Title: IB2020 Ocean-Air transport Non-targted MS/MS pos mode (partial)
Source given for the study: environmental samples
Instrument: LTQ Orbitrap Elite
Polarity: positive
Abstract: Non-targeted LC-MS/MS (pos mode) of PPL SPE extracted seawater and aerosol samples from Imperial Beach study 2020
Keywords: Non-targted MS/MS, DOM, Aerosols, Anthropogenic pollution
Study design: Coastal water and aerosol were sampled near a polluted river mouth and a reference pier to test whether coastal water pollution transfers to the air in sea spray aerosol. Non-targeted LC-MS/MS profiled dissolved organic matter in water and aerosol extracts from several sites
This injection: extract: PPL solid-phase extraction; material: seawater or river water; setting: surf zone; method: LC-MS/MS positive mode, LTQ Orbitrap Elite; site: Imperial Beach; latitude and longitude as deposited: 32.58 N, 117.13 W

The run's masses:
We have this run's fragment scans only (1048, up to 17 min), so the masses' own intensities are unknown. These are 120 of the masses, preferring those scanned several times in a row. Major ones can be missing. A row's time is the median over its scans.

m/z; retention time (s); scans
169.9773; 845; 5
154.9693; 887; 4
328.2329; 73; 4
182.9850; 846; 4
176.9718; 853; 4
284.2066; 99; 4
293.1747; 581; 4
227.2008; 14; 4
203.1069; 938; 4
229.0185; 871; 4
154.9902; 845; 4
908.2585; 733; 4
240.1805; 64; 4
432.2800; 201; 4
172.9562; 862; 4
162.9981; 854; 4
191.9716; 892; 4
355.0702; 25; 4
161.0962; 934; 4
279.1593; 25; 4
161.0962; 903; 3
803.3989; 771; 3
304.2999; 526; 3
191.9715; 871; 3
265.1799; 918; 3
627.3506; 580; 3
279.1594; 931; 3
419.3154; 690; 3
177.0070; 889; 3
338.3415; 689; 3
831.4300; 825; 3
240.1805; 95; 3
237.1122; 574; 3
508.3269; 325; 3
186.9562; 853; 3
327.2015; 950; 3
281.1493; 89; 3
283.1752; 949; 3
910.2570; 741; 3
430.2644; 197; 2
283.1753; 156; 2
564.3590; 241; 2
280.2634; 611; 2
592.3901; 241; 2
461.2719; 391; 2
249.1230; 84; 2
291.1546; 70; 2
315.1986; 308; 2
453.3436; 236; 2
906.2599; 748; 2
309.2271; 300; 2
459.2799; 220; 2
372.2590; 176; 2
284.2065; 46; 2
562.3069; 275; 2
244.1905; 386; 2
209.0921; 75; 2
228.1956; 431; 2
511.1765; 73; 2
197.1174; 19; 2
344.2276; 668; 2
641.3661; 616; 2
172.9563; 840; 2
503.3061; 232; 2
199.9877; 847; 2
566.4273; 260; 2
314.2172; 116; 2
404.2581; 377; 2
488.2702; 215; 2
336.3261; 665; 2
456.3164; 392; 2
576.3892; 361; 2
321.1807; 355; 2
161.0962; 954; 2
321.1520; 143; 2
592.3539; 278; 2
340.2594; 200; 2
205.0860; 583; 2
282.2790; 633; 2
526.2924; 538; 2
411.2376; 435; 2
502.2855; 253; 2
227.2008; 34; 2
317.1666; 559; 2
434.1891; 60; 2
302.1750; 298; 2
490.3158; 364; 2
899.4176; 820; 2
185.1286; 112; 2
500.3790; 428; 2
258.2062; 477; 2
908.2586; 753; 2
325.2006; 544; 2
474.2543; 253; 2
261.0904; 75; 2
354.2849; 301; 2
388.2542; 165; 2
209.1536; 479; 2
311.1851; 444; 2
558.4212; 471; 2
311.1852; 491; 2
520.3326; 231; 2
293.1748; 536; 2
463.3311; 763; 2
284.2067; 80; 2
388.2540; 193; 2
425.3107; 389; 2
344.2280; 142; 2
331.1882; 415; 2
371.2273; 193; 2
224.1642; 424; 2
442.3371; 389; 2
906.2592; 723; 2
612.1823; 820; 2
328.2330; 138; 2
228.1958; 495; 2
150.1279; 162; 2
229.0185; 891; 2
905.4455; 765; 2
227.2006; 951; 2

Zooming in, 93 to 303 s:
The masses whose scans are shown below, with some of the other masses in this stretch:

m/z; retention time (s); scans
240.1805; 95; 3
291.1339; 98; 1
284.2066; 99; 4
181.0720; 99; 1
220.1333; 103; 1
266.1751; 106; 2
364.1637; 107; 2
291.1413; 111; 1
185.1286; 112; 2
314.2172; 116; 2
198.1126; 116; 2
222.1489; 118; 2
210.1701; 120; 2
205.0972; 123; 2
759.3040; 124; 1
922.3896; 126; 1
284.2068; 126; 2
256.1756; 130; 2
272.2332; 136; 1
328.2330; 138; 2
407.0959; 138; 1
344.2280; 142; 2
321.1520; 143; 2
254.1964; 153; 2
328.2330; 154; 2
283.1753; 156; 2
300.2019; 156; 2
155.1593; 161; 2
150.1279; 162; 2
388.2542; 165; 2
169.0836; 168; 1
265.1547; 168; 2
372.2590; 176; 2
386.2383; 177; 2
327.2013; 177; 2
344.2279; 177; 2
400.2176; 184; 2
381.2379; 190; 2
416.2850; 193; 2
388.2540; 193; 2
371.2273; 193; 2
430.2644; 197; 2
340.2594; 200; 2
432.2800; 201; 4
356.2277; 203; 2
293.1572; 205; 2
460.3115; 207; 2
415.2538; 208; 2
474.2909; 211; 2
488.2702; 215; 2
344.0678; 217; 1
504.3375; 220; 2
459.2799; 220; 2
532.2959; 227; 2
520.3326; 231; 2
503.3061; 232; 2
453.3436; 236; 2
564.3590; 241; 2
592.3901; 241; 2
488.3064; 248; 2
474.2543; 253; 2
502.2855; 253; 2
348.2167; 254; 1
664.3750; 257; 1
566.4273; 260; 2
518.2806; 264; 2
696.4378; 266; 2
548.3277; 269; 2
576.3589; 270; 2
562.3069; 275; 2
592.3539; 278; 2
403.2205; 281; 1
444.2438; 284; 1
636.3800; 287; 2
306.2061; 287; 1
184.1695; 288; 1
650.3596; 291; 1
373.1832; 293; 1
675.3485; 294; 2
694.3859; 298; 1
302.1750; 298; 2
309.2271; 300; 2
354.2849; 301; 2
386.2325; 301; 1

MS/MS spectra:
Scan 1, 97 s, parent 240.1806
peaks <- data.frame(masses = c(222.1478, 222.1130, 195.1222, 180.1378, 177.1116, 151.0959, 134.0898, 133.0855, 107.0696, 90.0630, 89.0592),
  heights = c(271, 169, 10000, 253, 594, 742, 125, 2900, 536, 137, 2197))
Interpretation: [M+NH4]+ of C10H22O5, probably 3,6,9,12-Tetraoxatetradecan-1-ol, CCOCCOCCOCCOCCO. (p = 0.73).
Candidates for C10H22O5 [M+NH4]+, with the chance of each:
- 3,6,9,12-Tetraoxatetradecan-1-ol, CCOCCOCCOCCOCCO 73%
- other 27%
Peak assignments:
- 89.0592 = C4H9O2+
- 107.0696 = C4H11O3+ from *OCCOCCO
- 151.0959 = C6H15O4+ from *OCCOCCOCCO
- 177.1116 = C8H17O4+
- 195.1222 = C8H19O5+ (C2H7N lost)

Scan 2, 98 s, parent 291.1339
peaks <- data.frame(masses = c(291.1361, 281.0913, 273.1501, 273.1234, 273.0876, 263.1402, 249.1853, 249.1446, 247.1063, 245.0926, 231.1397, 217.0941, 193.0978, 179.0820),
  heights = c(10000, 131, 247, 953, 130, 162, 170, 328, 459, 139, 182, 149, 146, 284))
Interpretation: Mass differences fit H2O to 273.1234. No confident formula. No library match.

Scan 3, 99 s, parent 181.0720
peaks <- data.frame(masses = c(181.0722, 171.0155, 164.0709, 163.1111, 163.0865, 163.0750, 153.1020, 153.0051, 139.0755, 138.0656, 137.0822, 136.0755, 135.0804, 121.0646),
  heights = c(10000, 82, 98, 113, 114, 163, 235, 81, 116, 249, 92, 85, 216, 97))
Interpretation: Tentatively Theobromine, Cn1cnc2c1c(=O)[nH]c(=O)n2C (C7H8N4O2, [M+H]+).

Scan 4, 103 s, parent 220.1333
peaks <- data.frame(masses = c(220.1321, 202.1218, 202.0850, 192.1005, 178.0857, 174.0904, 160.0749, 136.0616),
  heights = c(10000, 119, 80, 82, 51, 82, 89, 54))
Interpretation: Likely formula C13H17NO2 ([M+H]+, ion C13H18NO2+). (p = 0.96).
Peak assignments:
- 160.0749 = C10H10NO+ (C3H8O lost)
- 174.0904 = C11H12NO+ (C2H6O lost)
- 178.0857 = C10H12NO2+ (C3H6 lost)
- 192.1005 = C11H14NO2+ (C2H4 lost)
- 202.1218 = C13H16NO+ (H2O lost)
- 220.1321 = C13H18NO2+ precursor

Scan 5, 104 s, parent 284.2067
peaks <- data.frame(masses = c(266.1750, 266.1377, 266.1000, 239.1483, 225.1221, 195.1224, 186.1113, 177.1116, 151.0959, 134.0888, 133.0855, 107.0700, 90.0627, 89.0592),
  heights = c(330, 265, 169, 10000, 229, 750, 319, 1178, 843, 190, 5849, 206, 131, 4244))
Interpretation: Tentatively 3,6,9,12,15-Pentaoxaheptadecan-1-ol, CCOCCOCCOCCOCCOCCO (C12H26O6, [M+NH4]+). (p = 0.54). Likely class: Organooxygen compounds.
Candidates for C12H26O6 [M+NH4]+, with the chance of each:
- 3,6,9,12,15-Pentaoxaheptadecan-1-ol, CCOCCOCCOCCOCCOCCO 54%
- other 46%
Peak assignments:
- 89.0592 = C4H9O2+
- 133.0855 = C6H13O3+
- 151.0959 = C6H15O4+
- 195.1224 = C8H19O5+ (C4H11NO lost)
- 239.1483 = C10H23O6+ (C2H7N lost)

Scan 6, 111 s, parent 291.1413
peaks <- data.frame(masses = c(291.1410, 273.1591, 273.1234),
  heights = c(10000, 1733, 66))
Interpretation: The ion is C11H24NaO7+. This ion alone may not settle the call.

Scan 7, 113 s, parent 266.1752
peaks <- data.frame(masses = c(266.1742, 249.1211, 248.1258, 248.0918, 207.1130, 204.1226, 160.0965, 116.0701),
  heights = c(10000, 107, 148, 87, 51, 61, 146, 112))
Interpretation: Tentative composition C15H24NO3+.

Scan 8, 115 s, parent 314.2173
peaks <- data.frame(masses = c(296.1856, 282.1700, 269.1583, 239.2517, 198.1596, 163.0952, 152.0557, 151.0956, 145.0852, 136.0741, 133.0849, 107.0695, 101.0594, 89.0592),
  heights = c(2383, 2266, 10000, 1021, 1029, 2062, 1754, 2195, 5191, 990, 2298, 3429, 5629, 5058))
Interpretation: Likely formula C13H28O7 ([M+NH4]+, ion C13H32NO7+). (p = 0.81).
Peak assignments:
- 89.0592 = C4H9O2+
- 101.0594 = C5H9O2+
- 107.0695 = C4H11O3+
- 133.0849 = C6H13O3+
- 145.0852 = C7H13O3+
- 151.0956 = C6H15O4+
- 152.0557 = C4H10NO5+
- 163.0952 = C7H15O4+
- 269.1583 = C11H25O7+ (C2H7N lost)

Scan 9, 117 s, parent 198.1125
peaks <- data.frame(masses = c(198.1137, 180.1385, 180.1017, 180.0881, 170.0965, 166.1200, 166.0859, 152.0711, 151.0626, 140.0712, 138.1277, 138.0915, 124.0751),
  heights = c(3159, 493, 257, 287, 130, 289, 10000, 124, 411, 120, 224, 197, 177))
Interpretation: Likely formula C10H15NO3 ([M+H]+, ion C10H16NO3+). (p = 0.96).
Peak assignments:
- 166.0859 = C9H12NO2+ (CH4O lost)
- 198.1137 = C10H16NO3+ precursor

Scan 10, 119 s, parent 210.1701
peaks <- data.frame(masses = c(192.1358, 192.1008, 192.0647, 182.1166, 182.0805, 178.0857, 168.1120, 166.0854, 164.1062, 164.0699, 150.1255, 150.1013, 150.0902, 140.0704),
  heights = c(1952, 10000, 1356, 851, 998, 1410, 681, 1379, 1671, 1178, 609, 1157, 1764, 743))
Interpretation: Tentative composition C9H24NO4+. This ion alone may not settle the call.

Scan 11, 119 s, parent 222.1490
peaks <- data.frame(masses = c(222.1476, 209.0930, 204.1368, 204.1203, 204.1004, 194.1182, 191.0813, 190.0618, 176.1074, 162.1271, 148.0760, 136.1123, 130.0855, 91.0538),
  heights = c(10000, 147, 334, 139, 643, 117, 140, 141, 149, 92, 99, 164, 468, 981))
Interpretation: The ion is C13H20NO2+. This scan alone may not settle the call. (p = 0.98).
Peak assignments:
- 91.0538 = C7H7+
- 130.0855 = C6H12NO2+ (C7H8 lost)
- 136.1123 = C9H14N+ (C4H6O2 lost)
- 148.0760 = C9H10NO+ (C4H10O lost)
- 162.1271 = C11H16N+ (C2H4O2 lost)
- 204.1368 = C13H18NO+ (H2O lost)
- 222.1476 = C13H20NO2+ precursor

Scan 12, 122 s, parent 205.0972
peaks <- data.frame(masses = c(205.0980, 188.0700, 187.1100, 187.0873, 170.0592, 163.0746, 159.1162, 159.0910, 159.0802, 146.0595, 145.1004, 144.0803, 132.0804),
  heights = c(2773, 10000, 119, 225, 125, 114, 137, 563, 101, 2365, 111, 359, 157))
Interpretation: Level 2: Tryptophan | C11H12N2O2 | [M+H]+ | NC(Cc1c[nH]c2ccccc12)C(=O)O The isomer O=C(O)CNCc1c[nH]c2ccccc12 fits about as well.
Peak assignments:
- 132.0804 = C9H10N+ (C2H3NO2 lost)
- 144.0803 = C10H10N+ (CH3NO2 lost)
- 146.0595 = C9H8NO+ (C2H5NO lost)
- 159.0910 = C10H11N2+ (CH2O2 lost)
- 170.0592 = C11H8NO+ (H2O + NH3 lost)
- 188.0700 = C11H10NO2+ (NH3 lost)
- 205.0980 = C11H13N2O2+ precursor

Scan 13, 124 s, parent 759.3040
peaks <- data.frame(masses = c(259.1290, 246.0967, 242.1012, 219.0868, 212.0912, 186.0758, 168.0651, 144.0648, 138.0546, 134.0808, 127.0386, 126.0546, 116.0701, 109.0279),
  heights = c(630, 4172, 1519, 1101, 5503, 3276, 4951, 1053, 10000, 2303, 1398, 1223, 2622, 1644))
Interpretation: Tentative composition C30H51N2O20+. (p = 0.84).
Peak assignments:
- 109.0279 = C6H5O2+
- 116.0701 = C5H10NO2+
- 126.0546 = C6H8NO2+
- 127.0386 = C6H7O3+
- 134.0808 = C5H12NO3+
- 138.0546 = C7H8NO2+
- 144.0648 = C6H10NO3+
- 168.0651 = C8H10NO3+
- 186.0758 = C8H12NO4+
- 212.0912 = C10H14NO4+
- 242.1012 = C11H16NO5+
- 246.0967 = C10H16NO6+

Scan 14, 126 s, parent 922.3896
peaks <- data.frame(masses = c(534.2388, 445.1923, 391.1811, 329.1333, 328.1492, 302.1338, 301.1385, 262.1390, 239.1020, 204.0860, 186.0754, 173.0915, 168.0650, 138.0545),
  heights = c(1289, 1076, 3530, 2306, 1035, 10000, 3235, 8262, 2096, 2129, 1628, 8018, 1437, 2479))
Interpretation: Tentative: (NAG)(anNAM)-AemA (C37H59N7O20, [M+H]+), CC(=O)NC1C(OC2C3COC(O3)C(NC(C)=O)C2OC(C)C(=O)NC(C)C(=O)NC(CCC(=O)NC(CCCC(N)C(=O)O)C(=O)NC(C)C(=O)O)C(=O)O)OC(CO)C(O)C1O, or a close isomer.
Peak assignments:
- 138.0545 = C7H8NO2+
- 168.0650 = C8H10NO3+
- 173.0915 = C7H13N2O3+
- 186.0754 = C8H12NO4+
- 204.0860 = C8H14NO5+
- 239.1020 = C11H15N2O4+
- 262.1390 = C10H20N3O5+
- 391.1811 = C15H27N4O8+

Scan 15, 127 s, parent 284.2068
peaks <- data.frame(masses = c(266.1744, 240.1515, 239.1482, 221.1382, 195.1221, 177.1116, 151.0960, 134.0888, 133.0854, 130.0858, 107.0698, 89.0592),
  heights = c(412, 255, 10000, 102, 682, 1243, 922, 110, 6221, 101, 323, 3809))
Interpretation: Tentatively 3,6,9,12,15-Pentaoxaheptadecan-1-ol, CCOCCOCCOCCOCCOCCO (C12H26O6, [M+NH4]+). (p = 0.55). Likely class: Organooxygen compounds.
Candidates for C12H26O6 [M+NH4]+, with the chance of each:
- 3,6,9,12,15-Pentaoxaheptadecan-1-ol, CCOCCOCCOCCOCCOCCO 55%
- other 45%
Peak assignments:
- 89.0592 = C4H9O2+
- 133.0854 = C6H13O3+
- 151.0960 = C6H15O4+
- 195.1221 = C8H19O5+ (C4H11NO lost)
- 239.1482 = C10H23O6+ (C2H7N lost)

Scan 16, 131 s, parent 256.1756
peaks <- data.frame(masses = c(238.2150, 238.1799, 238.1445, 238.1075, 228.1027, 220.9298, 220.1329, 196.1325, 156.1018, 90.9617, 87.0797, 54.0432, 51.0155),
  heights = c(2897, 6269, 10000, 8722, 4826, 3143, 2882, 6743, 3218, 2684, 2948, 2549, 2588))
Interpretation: Tentative composition C10H26NO6+. This ion alone may not settle the call.

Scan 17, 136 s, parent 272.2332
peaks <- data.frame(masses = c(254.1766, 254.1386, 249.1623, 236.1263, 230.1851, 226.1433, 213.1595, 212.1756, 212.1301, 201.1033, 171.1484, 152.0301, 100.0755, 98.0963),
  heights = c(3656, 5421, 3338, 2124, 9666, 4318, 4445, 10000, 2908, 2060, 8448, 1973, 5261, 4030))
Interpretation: Tentative composition C14H30N3O2+. This scan alone may not settle the call. (p = 0.74).
Peak assignments:
- 98.0963 = C6H12N+
- 100.0755 = C5H10NO+
- 171.1484 = C9H19N2O+
- 212.1756 = C11H22N3O+ (C3H8O lost)
- 213.1595 = C11H21N2O2+ (C3H9N lost)
- 230.1851 = C11H24N3O2+ (C3H6 lost)

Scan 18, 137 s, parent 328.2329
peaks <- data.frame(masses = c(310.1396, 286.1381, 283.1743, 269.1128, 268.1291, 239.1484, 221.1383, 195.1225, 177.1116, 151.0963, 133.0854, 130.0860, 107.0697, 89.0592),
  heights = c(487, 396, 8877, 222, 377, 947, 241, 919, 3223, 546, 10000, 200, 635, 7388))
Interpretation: Likely formula C14H30O7 ([M+NH4]+, ion C14H34NO7+). (p = 0.89).
Candidates for C14H30O7 [M+NH4]+, with the chance of each:
- CCOCCOCCOCCOCCOCCOCCO 61%
- other 39%
Peak assignments:
- 89.0592 = C4H9O2+
- 107.0697 = C4H11O3+
- 133.0854 = C6H13O3+
- 151.0963 = C6H15O4+
- 177.1116 = C8H17O4+
- 195.1225 = C8H19O5+
- 239.1484 = C10H23O6+ (C4H11NO lost)
- 283.1743 = C12H27O7+ (C2H7N lost)

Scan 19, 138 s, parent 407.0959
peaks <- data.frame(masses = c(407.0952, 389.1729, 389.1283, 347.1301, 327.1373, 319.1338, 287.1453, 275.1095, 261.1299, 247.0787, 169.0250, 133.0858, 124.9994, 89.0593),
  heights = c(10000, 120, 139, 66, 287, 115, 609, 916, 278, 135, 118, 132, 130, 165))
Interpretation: Mass differences fit SO3 to 327.1373. Low-mass fragments fit 133.0858 C6H13O3+, 89.0593 C4H9O2+. Commonly read as 89.0593 (polyethylene glycol unit), though other structures fit. No confident formula. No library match.

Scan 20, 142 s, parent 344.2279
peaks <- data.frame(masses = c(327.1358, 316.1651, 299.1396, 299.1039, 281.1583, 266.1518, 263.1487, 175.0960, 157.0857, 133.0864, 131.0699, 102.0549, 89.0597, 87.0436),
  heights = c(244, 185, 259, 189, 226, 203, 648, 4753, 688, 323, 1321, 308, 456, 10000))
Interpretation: Tentatively heptaethylene glycol, OCCOCCOCCOCCOCCOCCOCCO (C14H30O8, [M+NH4]+). (p = 0.66).
Candidates for C14H30O8 [M+NH4]+, with the chance of each:
- heptaethylene glycol, OCCOCCOCCOCCOCCOCCOCCO 66%
- other 34%
Peak assignments:
- 87.0436 = C4H7O2+
- 89.0597 = C4H9O2+
- 131.0699 = C6H11O3+
- 157.0857 = C8H13O3+
- 175.0960 = C8H15O4+
- 263.1487 = C12H23O6+

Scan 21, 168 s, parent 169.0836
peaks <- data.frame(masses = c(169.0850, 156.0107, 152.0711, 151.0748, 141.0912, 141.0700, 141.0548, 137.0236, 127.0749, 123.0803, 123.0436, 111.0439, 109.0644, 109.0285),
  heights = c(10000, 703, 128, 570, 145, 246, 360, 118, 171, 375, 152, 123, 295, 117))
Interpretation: Low-mass fragments fit 127.0749 C7H11O2+, 123.0436 C7H7O2+, 111.0439 C6H7O2+, 109.0644 C7H9O+, 109.0285 C6H5O2+. No confident formula. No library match.

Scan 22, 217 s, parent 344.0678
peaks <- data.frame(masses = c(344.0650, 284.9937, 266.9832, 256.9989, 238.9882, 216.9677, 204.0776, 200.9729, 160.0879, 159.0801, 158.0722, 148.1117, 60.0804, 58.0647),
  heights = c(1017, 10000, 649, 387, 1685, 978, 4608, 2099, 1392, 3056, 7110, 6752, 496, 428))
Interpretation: Mass differences fit C3H9N to 284.9937. Formula candidates: C18H15ClNO4+ 0.19. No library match.

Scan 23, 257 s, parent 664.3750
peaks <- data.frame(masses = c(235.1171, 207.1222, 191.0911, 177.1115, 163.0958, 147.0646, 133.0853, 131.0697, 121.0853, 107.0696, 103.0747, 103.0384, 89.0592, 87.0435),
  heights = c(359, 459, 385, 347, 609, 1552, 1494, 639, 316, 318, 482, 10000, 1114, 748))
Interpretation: Likely formula C28H54O16 ([M+NH4]+, ion C28H58NO16+). (p = 0.97). Likely class: Carboxylic acids and derivatives.
Candidates for C28H54O16 [M+NH4]+, with the chance of each:
- COC(=O)CCOCCOCCOCCOCCOCCOCCOCCOCCOCCOCCOCCOCC(=O)O 23%
- CC(=O)OCCOCCOCCOCCOCCOCCOCCOCCOCCOCCOCCOCCOCC(=O)O 11%
- COC(=O)COCCOCCOCCOCCOCCOCCOCCOCCOCCOCCOCCOCC(=O)OC 9%
- COC(=O)CCOCCOCCOCCOCCOCCOCCOCCOCCOCCOCCOCCOC(=O)OC (in silico) 3%
- other 54%
Peak assignments:
- 87.0435 = C4H7O2+
- 89.0592 = C4H9O2+
- 103.0384 = C4H7O3+
- 103.0747 = C5H11O2+
- 131.0697 = C6H11O3+
- 133.0853 = C6H13O3+
- 147.0646 = C6H11O4+
- 163.0958 = C7H15O4+
- 207.1222 = C9H19O5+

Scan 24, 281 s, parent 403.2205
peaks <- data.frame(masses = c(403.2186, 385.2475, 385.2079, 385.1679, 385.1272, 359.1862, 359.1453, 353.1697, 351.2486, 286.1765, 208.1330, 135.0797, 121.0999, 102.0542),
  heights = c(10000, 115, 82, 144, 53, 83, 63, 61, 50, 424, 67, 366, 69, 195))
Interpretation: Mass differences fit H2O to 385.2079. Low-mass fragments fit 135.0797 C9H11O+, 102.0542 C4H8NO2+. Formula candidates: C20H32N2NaO5+ 0.24. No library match.

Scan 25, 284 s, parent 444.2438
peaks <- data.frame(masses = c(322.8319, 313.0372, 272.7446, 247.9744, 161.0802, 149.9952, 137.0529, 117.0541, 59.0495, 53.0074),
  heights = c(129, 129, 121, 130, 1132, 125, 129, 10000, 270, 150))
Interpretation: Likely formula C18H34O11 ([M+NH4]+, ion C18H38NO11+). (p = 0.98). Likely class: Carboxylic acids and derivatives.
Candidates for C18H34O11 [M+NH4]+, with the chance of each:
- COC(=O)COCCOCCOCCOCCOCCOCCOCC(=O)OC 46%
- O=C(O)CCOCCOCCOCCOCCOCCOCCOCCC(=O)O 5%
- other 49%
Peak assignments:
- 117.0541 = C5H9O3+
- 161.0802 = C7H13O4+

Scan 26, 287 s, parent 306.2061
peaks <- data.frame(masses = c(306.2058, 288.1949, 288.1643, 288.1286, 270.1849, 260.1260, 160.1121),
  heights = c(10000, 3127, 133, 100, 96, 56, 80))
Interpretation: Likely formula C18H27NO3 ([M+H]+, ion C18H28NO3+). (p = 0.89).
Candidates for C18H27NO3 [M+H]+, with the chance of each:
- Preubetain E, CN1C(CCCCCC(=O)O)CC(O)C1Cc1ccccc1 10%
- CCCCCC(O)C=CCNC(Cc1ccccc1)C(=O)O 3%
- CC(CCC(=O)O)C1CCC2C3CCC(=O)NC3=CCC12C 3%
- other 84%
Peak assignments:
- 288.1949 = C18H26NO2+ (H2O lost)
- 306.2058 = C18H28NO3+ precursor

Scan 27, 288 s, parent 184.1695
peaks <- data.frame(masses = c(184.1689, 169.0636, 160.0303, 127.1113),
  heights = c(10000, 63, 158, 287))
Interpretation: The ion is C11H22NO+. (p = 1.00).
Candidates, with the chance of each:
- N-(2-hydroxypropyl)octanamide, CCCCCCCC(=O)NCC(C)O as [M+H-H2O]+ 5%
- N-cyclopropyloctanamide, CCCCCCCC(=O)NC1CC1 as [M+H]+ 4%
- N-(3-hydroxypropyl)octanamide, CCCCCCCC(=O)NCCCO as [M+H-H2O]+ (in silico) 3%
- other 88%
Peak assignments:
- 127.1113 = C8H15O+ (C3H7N lost)
- 184.1689 = C11H22NO+ precursor

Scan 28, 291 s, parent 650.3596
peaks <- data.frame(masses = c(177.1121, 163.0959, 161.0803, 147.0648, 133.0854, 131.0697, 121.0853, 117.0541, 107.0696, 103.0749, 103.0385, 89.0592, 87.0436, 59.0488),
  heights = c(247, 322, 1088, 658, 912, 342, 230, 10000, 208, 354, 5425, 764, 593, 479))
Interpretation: [M+NH4]+ of C27H52O16, probably COC(=O)COCCOCCOCCOCCOCCOCCOCCOCCOCCOCCOCCOCC(=O)O. (p = 0.71). Likely class: Carboxylic acids and derivatives.
Candidates for C27H52O16 [M+NH4]+, with the chance of each:
- COC(=O)COCCOCCOCCOCCOCCOCCOCCOCCOCCOCCOCCOCC(=O)O 71%
- other 29%
Peak assignments:
- 59.0488 = C3H7O+
- 87.0436 = C4H7O2+
- 89.0592 = C4H9O2+
- 103.0385 = C4H7O3+
- 117.0541 = C5H9O3+ from *CCOCC(=O)OC
- 133.0854 = C6H13O3+
- 147.0648 = C6H11O4+
- 161.0803 = C7H13O4+ from *CCOCCOCC(=O)OC

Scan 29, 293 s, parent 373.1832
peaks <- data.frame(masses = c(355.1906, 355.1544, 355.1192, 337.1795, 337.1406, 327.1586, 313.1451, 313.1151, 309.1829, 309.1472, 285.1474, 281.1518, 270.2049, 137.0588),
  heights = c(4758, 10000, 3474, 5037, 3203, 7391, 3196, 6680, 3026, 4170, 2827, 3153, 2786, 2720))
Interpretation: Likely calcium adduct ion: CaC16H33N2O3S+. (p = 0.67)

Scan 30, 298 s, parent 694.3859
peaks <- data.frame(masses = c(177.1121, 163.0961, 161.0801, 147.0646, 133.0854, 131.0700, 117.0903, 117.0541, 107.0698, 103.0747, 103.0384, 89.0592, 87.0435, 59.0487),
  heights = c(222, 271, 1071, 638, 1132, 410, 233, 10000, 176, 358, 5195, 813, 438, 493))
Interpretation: Tentatively COC(=O)COCCOCCOCCOCCOCCOCCOCCOCCOCCOCCOCCOCCOCC(=O)O (C29H56O17, [M+NH4]+). (p = 0.62). Likely class: Carboxylic acids and derivatives.
Candidates for C29H56O17 [M+NH4]+, with the chance of each:
- COC(=O)COCCOCCOCCOCCOCCOCCOCCOCCOCCOCCOCCOCCOCC(=O)O 62%
- other 38%
Peak assignments:
- 59.0487 = C3H7O+
- 87.0435 = C4H7O2+
- 89.0592 = C4H9O2+
- 103.0384 = C4H7O3+
- 117.0541 = C5H9O3+
- 131.0700 = C6H11O3+
- 133.0854 = C6H13O3+
- 147.0646 = C6H11O4+
- 161.0801 = C7H13O4+

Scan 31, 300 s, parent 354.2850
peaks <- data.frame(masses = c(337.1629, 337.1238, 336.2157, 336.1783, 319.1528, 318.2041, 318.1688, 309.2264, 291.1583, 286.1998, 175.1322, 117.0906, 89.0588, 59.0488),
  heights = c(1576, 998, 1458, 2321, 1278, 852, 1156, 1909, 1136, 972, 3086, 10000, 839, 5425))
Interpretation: Tentative composition C17H40NO6+. (p = 0.59).
Peak assignments:
- 59.0488 = C3H7O+
- 89.0588 = C4H9O2+
- 117.0906 = C6H13O2+
- 175.1322 = C9H19O3+
- 309.2264 = C15H33O6+ (C2H7N lost)

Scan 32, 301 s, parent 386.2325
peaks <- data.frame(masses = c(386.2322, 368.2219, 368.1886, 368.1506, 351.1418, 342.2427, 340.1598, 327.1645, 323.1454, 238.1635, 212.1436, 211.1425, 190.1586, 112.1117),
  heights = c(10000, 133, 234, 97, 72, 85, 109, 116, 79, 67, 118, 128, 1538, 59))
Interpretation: Likely formula C23H31NO4 ([M+H]+, ion C23H32NO4+). (p = 0.74).
Peak assignments:
- 190.1586 = C13H20N+
- 342.2427 = C22H32NO2+ (CO2 lost)
- 368.2219 = C23H30NO3+ (H2O lost)
- 386.2322 = C23H32NO4+ precursor

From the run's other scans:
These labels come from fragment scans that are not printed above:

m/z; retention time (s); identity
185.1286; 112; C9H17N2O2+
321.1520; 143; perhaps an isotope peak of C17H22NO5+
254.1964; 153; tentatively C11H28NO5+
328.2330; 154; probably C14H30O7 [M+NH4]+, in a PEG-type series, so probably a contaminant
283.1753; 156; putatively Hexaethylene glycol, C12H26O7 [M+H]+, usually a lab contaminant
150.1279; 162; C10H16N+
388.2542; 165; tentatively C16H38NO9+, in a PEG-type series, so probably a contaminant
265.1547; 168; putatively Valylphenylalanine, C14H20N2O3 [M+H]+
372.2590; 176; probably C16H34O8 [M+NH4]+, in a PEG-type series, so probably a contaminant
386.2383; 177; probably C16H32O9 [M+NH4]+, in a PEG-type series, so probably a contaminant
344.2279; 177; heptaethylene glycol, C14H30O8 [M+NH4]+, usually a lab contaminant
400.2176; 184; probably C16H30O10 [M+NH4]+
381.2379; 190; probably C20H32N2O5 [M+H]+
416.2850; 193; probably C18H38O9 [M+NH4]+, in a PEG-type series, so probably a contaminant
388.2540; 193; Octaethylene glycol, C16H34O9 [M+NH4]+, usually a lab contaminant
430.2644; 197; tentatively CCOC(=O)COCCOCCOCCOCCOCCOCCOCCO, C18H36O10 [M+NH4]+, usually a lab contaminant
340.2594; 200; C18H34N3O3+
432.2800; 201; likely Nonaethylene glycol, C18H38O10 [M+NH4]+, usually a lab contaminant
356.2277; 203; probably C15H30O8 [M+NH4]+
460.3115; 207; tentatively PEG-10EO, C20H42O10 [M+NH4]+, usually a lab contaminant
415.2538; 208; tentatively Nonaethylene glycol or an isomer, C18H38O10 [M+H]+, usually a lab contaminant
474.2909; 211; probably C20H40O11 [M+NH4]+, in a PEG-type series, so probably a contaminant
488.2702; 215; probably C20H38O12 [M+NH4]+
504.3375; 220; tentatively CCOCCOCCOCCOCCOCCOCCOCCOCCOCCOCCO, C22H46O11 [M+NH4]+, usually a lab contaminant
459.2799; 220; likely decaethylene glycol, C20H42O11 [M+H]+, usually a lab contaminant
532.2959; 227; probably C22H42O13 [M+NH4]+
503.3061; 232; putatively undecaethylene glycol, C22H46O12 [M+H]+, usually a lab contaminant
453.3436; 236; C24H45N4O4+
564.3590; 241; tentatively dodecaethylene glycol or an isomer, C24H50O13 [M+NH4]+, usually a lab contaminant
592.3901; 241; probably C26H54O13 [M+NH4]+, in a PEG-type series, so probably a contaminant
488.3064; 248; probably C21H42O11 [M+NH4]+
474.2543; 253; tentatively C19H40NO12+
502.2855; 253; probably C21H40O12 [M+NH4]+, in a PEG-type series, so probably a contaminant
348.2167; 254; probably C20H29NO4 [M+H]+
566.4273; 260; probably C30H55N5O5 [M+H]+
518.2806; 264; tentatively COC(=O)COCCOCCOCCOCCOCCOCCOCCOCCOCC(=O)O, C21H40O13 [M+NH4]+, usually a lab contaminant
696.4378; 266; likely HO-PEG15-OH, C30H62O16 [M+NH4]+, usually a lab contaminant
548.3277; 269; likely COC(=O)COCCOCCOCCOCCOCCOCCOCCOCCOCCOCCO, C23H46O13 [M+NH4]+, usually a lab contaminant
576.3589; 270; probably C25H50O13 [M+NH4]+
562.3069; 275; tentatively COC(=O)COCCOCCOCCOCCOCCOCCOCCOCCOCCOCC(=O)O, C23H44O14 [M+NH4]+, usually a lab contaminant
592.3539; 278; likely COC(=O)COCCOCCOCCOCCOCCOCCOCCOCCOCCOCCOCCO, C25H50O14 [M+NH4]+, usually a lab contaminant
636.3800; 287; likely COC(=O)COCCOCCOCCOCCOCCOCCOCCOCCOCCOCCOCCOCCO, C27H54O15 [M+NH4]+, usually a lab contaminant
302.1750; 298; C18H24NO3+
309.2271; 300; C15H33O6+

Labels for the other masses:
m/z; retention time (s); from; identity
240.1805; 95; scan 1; likely 3,6,9,12-Tetraoxatetradecan-1-ol, C10H22O5 [M+NH4]+, usually a lab contaminant
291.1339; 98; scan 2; unlabelled
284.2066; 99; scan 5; tentatively 3,6,9,12,15-Pentaoxaheptadecan-1-ol, C12H26O6 [M+NH4]+, usually a lab contaminant
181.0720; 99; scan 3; tentatively Theobromine, C7H8N4O2 [M+H]+
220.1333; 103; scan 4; probably C13H17NO2 [M+H]+
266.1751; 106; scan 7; tentatively C15H24NO3+
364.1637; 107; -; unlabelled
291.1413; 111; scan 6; probably C11H24NaO7+
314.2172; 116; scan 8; probably C13H28O7 [M+NH4]+
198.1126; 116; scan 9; probably C10H15NO3 [M+H]+
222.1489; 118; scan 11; probably C13H20NO2+
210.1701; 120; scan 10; tentatively C9H24NO4+
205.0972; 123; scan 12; putatively Tryptophan or an isomer, C11H12N2O2 [M+H]+
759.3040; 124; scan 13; tentatively C30H51N2O20+
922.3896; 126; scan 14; tentatively (NAG)(anNAM)-AemA or an isomer, C37H59N7O20 [M+H]+
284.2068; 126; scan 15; tentatively 3,6,9,12,15-Pentaoxaheptadecan-1-ol, C12H26O6 [M+NH4]+, usually a lab contaminant
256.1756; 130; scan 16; tentatively C10H26NO6+, in a PEG-type series, so probably a contaminant
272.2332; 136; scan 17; tentatively C14H30N3O2+
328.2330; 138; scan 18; probably C14H30O7 [M+NH4]+, in a PEG-type series, so probably a contaminant
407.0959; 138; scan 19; unlabelled
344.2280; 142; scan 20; tentatively heptaethylene glycol, C14H30O8 [M+NH4]+, usually a lab contaminant
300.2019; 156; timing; probably [M+NH4]+ of the molecule that gives 283.1753 (putatively Hexaethylene glycol), usually a lab contaminant
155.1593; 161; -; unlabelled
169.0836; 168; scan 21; unlabelled
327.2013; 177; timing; probably [M+H]+ of the molecule that gives 344.2279 (heptaethylene glycol), usually a lab contaminant
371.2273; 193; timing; probably [M+H]+ of the molecule that gives 388.2540 (Octaethylene glycol), usually a lab contaminant
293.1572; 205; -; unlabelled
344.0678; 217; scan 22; unlabelled
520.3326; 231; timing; probably [M+NH4]+ of the molecule that gives 503.3061 (putatively undecaethylene glycol), usually a lab contaminant
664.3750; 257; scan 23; probably C28H54O16 [M+NH4]+
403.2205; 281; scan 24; unlabelled
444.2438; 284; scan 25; probably C18H34O11 [M+NH4]+
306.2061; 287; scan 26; probably C18H27NO3 [M+H]+
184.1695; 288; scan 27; C11H22NO+
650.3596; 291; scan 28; likely COC(=O)COCCOCCOCCOCCOCCOCCOCCOCCOCCOCCOCCOCC(=O)O, C27H52O16 [M+NH4]+, usually a lab contaminant
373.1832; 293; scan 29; probably a calcium adduct ion
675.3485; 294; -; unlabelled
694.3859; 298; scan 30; tentatively COC(=O)COCCOCCOCCOCCOCCOCCOCCOCCOCCOCCOCCOCCOCC(=O)O, C29H56O17 [M+NH4]+, usually a lab contaminant
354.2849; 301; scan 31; tentatively C17H40NO6+
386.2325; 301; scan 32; probably C23H31NO4 [M+H]+

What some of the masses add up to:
- At 156 s, 2 masses probably come from one molecule, putatively Hexaethylene glycol (C12H26O7), usually a lab contaminant: 283.1753 [M+H]+ and 300.2019 [M+NH4]+.
- At 177 s, 2 masses probably come from one molecule, heptaethylene glycol (C14H30O8), usually a lab contaminant: 344.2279 [M+NH4]+ and 327.2013 [M+H]+.
- At 193 s, 2 masses probably come from one molecule, Octaethylene glycol (C16H34O9), usually a lab contaminant: 388.2540 [M+NH4]+ and 371.2273 [M+H]+.
- At 232 s, 2 masses probably come from one molecule, putatively undecaethylene glycol (C22H46O12), usually a lab contaminant: 503.3061 [M+H]+ and 520.3326 [M+NH4]+.